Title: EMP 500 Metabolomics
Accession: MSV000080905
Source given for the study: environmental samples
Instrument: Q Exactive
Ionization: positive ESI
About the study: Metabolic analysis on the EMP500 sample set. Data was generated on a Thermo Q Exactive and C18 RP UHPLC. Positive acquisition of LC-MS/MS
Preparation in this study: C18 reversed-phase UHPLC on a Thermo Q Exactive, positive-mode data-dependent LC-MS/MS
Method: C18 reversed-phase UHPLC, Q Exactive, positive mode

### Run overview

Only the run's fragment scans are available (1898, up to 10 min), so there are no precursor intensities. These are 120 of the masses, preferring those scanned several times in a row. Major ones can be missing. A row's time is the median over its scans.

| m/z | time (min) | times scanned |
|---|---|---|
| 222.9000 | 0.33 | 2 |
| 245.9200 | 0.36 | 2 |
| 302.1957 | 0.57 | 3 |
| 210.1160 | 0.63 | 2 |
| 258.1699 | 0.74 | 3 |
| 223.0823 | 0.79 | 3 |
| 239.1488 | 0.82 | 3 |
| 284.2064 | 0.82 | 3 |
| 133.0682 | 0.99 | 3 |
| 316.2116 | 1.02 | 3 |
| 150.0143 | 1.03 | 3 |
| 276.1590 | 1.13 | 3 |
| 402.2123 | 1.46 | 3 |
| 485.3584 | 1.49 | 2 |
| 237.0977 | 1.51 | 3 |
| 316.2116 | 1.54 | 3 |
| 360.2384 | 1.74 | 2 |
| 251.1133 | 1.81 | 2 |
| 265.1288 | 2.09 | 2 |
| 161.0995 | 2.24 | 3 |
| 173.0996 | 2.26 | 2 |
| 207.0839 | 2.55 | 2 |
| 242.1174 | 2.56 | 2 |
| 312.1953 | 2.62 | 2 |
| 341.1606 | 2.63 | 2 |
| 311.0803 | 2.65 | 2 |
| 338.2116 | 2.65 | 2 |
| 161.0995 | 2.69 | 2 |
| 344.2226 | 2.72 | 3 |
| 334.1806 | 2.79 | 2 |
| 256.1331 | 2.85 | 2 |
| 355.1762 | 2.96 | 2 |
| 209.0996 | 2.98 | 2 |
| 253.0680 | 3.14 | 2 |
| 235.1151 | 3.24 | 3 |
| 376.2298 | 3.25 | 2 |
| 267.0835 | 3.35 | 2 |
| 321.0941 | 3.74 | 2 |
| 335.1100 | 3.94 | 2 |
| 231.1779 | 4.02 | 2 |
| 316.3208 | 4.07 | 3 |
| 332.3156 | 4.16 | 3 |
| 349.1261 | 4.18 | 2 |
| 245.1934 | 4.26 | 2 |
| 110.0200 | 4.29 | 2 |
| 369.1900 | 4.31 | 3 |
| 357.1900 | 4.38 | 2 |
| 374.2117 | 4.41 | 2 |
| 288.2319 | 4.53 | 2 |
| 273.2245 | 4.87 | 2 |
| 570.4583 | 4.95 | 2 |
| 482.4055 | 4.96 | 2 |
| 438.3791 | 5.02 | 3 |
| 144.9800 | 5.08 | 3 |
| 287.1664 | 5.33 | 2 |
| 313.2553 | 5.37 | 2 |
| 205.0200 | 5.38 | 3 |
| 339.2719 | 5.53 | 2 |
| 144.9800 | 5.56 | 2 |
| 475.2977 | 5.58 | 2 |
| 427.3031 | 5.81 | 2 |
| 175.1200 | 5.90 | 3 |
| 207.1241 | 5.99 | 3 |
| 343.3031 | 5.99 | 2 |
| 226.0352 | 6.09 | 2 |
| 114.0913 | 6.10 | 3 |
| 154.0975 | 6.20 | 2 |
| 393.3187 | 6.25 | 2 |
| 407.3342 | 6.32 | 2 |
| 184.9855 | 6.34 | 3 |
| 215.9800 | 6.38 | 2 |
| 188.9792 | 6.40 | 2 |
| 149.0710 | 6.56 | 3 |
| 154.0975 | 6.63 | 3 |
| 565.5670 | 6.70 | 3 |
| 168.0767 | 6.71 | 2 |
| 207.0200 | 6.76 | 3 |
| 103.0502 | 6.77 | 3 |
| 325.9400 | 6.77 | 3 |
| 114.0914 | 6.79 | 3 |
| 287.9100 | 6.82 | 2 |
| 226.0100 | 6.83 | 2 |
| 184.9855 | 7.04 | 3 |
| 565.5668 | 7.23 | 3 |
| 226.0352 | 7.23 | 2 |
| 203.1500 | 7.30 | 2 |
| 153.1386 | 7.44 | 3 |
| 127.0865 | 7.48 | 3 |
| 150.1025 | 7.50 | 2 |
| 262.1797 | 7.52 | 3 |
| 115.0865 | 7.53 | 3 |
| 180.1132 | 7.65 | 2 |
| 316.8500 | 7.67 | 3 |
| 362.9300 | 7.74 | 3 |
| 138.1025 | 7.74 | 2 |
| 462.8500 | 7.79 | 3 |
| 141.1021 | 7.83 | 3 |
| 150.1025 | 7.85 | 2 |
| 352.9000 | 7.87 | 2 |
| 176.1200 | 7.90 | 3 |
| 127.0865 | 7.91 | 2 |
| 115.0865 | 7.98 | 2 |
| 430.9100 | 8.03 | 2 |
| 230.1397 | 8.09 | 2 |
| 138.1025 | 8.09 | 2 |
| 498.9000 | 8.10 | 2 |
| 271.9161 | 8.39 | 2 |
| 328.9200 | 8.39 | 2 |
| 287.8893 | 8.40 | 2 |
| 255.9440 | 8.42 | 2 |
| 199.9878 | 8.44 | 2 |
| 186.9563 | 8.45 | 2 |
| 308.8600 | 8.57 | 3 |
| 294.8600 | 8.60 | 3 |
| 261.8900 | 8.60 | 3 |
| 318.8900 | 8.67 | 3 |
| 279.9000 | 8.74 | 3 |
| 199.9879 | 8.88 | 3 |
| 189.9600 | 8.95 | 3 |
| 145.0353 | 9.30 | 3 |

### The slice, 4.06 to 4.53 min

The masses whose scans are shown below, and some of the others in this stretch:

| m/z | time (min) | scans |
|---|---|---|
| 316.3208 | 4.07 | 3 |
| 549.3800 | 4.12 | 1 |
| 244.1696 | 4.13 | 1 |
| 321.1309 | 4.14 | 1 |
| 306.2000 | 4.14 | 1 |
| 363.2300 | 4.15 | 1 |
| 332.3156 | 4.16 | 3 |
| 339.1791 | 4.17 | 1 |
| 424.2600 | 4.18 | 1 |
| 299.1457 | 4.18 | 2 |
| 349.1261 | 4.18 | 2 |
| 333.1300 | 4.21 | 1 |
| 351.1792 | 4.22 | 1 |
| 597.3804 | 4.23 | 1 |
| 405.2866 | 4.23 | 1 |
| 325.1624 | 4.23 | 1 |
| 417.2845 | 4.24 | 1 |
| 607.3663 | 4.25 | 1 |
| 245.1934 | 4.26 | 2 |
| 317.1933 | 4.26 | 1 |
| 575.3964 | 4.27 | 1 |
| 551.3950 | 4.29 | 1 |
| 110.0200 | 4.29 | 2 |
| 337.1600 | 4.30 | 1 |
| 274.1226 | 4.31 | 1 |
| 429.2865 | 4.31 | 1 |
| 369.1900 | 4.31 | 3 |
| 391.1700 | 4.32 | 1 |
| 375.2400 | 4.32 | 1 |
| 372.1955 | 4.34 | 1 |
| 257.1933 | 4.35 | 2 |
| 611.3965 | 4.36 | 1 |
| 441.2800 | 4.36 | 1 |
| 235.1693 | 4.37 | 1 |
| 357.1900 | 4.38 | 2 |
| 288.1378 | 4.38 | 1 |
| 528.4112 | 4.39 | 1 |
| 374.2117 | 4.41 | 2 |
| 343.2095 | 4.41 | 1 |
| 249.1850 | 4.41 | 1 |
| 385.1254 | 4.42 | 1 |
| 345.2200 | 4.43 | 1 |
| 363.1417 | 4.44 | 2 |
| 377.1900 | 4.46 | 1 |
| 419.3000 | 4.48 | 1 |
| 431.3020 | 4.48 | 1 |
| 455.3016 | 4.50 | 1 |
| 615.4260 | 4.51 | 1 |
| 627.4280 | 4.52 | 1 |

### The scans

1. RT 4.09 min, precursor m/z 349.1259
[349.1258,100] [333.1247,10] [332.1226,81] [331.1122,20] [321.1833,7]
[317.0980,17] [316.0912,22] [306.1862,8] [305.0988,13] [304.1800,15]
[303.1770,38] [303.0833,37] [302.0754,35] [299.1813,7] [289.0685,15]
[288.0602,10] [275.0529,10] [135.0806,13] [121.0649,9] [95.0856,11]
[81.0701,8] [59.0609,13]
Precursor loses C2H6O to 303.0833. Ion formula probably C16H22NaO7+. Another ion of the same compound would help confirm this.

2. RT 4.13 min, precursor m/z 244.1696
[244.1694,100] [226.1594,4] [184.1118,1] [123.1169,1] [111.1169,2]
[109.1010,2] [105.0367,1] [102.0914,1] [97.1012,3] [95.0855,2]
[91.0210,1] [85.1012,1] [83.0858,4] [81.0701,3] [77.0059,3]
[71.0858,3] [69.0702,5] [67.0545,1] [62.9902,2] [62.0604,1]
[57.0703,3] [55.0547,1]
The ion is C16H22NO+.

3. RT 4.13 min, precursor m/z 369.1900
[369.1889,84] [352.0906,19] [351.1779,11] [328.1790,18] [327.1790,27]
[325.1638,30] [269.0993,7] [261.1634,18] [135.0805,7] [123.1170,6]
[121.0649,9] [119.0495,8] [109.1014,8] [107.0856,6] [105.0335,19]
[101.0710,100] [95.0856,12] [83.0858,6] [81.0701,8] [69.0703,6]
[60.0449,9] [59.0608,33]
Precursor loses C2H2O to 327.1790. Ion formula probably C17H30NaO7+.

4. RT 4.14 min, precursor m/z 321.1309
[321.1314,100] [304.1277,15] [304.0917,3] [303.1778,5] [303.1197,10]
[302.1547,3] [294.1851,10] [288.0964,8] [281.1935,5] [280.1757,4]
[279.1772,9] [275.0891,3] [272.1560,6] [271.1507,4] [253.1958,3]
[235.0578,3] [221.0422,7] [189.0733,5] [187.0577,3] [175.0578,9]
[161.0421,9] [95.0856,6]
Precursor loses H2O to 303.1197, C2H6O to 275.0891. Ion formula probably C15H22NaO6+.

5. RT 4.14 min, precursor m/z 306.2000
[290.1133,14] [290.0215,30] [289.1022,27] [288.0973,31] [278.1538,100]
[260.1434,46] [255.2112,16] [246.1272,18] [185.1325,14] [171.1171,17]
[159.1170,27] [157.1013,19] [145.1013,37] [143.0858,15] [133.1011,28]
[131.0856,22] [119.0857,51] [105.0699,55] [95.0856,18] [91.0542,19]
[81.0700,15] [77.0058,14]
By mass alone: 159.1170 C12H15+, 145.1013 C11H13+, 133.1011 C10H13+, 119.0857 C9H11+, 105.0699 C8H9+. No formula scored well. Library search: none.

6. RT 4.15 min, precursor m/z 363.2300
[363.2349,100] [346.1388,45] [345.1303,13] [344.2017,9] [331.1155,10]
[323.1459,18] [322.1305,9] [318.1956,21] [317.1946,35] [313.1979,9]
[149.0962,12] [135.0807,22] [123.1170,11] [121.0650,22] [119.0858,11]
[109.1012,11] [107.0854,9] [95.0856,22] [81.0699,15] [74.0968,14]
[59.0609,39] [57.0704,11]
By mass alone: 135.0807 C9H11O+, 121.0650 C8H9O+, 95.0856 C7H11+, 81.0699 C6H9+, 59.0609 C2H7N2+. No formula scored well. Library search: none.

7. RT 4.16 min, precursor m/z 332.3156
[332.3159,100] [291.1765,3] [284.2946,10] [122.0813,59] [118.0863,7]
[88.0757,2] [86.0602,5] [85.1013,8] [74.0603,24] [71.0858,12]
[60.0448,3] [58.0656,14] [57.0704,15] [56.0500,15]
The ion is C19H42NO3+. Likely class: Organonitrogen compounds.

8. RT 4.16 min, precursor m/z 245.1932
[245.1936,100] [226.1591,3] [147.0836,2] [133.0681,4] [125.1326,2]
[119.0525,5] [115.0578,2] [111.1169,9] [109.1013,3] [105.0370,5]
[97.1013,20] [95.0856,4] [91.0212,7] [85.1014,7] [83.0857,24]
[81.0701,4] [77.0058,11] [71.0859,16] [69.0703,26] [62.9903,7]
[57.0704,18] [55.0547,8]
Likely formula C14H28OS ([M+H]+, ion C14H29OS+).

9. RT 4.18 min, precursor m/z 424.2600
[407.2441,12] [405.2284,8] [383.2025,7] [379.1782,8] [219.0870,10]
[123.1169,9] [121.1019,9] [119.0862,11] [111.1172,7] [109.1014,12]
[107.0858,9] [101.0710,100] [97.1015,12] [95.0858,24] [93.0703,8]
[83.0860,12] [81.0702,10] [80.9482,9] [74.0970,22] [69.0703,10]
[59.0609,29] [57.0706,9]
By mass alone: 101.0710 C4H9N2O+, 97.1015 C7H13+, 95.0858 C7H11+, 74.0970 C4H12N+, 59.0609 C2H7N2+. Tentative formulas, best first: C25H34N3O3+, score 0.57. The first would be C25H33N3O3 as [M+H]+. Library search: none.

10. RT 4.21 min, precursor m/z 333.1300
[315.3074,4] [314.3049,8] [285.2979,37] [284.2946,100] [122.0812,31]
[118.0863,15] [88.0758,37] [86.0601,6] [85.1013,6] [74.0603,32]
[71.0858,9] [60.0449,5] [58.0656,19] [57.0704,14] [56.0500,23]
By mass alone: 122.0812 C4H12NO3+, 88.0758 C4H10NO+, 74.0603 C3H8NO+, 58.0656 C3H8N+, 56.0500 C3H6N+. No formula scored well. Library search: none.

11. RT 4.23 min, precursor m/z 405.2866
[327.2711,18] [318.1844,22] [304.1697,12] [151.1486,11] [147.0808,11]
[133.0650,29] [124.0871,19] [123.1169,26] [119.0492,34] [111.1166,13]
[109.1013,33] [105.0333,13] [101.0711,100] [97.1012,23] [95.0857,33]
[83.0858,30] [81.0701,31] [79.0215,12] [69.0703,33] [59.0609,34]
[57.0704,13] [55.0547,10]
By mass alone: 109.1013 C8H13+, 101.0711 C4H9N2O+, 95.0857 C7H11+, 69.0703 C5H9+, 59.0609 C2H7N2+. Tentative formulas, best first: C22H37N4O3+, score 0.22. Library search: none.

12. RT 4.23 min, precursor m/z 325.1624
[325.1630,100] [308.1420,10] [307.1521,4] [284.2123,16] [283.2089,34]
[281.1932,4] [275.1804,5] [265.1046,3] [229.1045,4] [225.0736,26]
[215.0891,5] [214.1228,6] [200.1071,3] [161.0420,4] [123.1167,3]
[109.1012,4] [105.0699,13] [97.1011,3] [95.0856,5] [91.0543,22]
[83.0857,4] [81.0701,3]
Precursor loses H2O to 307.1521. Ion formula probably C15H26NaO6+.

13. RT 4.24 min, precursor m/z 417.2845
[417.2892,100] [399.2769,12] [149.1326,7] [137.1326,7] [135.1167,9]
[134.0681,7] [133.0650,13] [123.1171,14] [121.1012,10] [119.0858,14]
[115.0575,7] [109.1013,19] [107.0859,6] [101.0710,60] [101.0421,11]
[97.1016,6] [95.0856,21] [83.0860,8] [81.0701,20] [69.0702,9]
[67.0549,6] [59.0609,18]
By mass alone: 109.1013 C8H13+, 101.0710 C4H9N2O+, 95.0856 C7H11+, 81.0701 C6H9+, 59.0609 C2H7N2+. Tentative formulas, best first: C23H37N4O3+, score 0.37. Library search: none.

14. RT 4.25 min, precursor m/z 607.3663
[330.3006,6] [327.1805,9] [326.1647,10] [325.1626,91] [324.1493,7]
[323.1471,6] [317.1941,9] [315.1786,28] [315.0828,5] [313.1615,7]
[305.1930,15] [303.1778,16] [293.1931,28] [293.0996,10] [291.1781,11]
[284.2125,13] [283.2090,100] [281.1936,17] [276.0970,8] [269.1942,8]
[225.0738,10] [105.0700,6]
By mass alone: 105.0700 C8H9+. No formula scored well. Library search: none.

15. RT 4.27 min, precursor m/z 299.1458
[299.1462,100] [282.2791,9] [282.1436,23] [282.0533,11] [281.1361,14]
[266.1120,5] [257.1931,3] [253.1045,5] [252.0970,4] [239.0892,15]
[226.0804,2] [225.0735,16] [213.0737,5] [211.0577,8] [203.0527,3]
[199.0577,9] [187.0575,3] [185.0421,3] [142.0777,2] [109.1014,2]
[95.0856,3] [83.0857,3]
Precursor loses H2O to 281.1361, C2H6O to 253.1045. By mass alone: 109.1014 C8H13+, 95.0856 C7H11+, 83.0857 C6H11+. Tentative formulas, best first: C13H24NaO6+, score 0.35. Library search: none.

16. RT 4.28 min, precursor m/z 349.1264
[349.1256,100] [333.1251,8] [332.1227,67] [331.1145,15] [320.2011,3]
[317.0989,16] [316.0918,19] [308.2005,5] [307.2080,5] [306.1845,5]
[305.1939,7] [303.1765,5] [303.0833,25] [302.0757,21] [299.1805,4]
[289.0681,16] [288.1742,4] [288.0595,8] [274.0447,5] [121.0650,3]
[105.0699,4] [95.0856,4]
Ion formula probably C16H22NaO7+. Another ion of the same compound would help confirm this.

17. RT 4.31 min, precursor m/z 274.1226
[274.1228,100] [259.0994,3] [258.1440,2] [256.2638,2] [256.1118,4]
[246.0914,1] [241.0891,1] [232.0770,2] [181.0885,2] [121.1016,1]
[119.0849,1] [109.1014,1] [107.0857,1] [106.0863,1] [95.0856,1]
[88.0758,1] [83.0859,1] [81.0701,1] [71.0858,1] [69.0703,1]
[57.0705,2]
Precursor loses H2O to 256.1118, C2H4 to 246.0914. Likely formula C19H15NO ([M+H]+, ion C19H16NO+).

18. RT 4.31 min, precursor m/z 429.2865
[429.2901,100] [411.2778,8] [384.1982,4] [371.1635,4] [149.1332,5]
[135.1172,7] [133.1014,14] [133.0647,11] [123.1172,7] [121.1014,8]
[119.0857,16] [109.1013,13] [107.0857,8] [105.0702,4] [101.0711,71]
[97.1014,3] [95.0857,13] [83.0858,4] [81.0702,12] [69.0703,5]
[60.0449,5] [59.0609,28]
By mass alone: 133.1014 C10H13+, 119.0857 C9H11+, 101.0711 C4H9N2O+, 95.0857 C7H11+, 59.0609 C2H7N2+. Tentative formulas, best first: C24H37N4O3+, score 0.74. The first would be C24H36N4O3 as [M+H]+. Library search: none.

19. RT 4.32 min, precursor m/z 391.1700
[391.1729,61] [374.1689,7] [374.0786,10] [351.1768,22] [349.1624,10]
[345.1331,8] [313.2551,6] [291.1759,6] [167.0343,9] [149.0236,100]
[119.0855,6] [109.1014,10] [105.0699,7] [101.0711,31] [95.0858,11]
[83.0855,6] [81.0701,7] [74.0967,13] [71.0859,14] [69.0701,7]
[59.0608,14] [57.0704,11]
By mass alone: 101.0711 C4H9N2O+, 74.0967 C4H12N+, 71.0859 C5H11+, 59.0608 C2H7N2+, 57.0704 C4H9+. Tentative formulas, best first: C16H27N2O9+, score 0.33. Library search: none.

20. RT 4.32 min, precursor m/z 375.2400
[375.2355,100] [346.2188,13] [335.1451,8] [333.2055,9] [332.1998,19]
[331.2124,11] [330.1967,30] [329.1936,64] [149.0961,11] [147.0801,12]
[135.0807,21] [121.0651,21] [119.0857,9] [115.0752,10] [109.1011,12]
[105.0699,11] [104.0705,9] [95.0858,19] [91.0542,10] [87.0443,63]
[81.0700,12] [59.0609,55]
By mass alone: 135.0807 C9H11O+, 121.0651 C8H9O+, 95.0858 C7H11+, 87.0443 C4H7O2+, 59.0609 C2H7N2+. No formula scored well. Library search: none.

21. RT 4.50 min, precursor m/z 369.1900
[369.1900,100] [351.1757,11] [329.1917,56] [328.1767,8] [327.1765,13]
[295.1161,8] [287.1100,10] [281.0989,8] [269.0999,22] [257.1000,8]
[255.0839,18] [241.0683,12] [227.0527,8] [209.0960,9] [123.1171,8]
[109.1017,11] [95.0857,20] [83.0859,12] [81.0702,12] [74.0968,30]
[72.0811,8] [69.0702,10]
By mass alone: 109.1017 C8H13+, 95.0857 C7H11+, 83.0859 C6H11+, 81.0702 C6H9+, 74.0968 C4H12N+. No formula scored well. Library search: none.

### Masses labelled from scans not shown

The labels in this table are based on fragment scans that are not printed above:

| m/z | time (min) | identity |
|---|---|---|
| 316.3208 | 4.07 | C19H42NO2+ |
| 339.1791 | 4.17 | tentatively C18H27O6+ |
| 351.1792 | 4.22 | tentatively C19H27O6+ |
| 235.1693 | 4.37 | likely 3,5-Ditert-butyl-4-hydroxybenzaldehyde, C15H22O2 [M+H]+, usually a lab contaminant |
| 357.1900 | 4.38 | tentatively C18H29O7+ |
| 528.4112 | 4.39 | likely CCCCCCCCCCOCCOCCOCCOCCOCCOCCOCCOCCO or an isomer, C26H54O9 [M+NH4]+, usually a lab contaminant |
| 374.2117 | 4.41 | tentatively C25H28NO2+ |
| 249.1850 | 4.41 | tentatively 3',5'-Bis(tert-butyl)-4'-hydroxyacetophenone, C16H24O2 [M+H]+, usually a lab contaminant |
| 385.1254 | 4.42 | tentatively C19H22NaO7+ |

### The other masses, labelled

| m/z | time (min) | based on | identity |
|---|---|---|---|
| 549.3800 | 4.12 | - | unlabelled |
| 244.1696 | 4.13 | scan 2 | C16H22NO+ |
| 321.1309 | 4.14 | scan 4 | tentatively C15H22NaO6+ |
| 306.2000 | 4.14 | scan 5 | unlabelled |
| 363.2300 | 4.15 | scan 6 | unlabelled |
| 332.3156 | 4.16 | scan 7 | C19H42NO3+ |
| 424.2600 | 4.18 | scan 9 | unlabelled |
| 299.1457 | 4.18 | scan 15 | unlabelled |
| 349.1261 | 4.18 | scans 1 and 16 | tentatively C16H22NaO7+ |
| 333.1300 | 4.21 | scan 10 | unlabelled |
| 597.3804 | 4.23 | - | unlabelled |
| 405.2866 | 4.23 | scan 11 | unlabelled |
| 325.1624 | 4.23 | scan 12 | tentatively C15H26NaO6+ |
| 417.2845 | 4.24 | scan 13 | unlabelled |
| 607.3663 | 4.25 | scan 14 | unlabelled |
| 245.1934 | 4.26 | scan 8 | probably C14H28OS [M+H]+ |
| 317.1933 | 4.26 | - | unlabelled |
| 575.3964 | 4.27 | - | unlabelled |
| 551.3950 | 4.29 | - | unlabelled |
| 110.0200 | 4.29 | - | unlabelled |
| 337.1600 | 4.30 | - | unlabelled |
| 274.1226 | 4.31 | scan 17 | probably C19H15NO [M+H]+ |
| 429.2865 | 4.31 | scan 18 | unlabelled |
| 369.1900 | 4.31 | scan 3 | tentatively C17H30NaO7+ |
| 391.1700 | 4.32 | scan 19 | unlabelled |
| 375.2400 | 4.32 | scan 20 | unlabelled |
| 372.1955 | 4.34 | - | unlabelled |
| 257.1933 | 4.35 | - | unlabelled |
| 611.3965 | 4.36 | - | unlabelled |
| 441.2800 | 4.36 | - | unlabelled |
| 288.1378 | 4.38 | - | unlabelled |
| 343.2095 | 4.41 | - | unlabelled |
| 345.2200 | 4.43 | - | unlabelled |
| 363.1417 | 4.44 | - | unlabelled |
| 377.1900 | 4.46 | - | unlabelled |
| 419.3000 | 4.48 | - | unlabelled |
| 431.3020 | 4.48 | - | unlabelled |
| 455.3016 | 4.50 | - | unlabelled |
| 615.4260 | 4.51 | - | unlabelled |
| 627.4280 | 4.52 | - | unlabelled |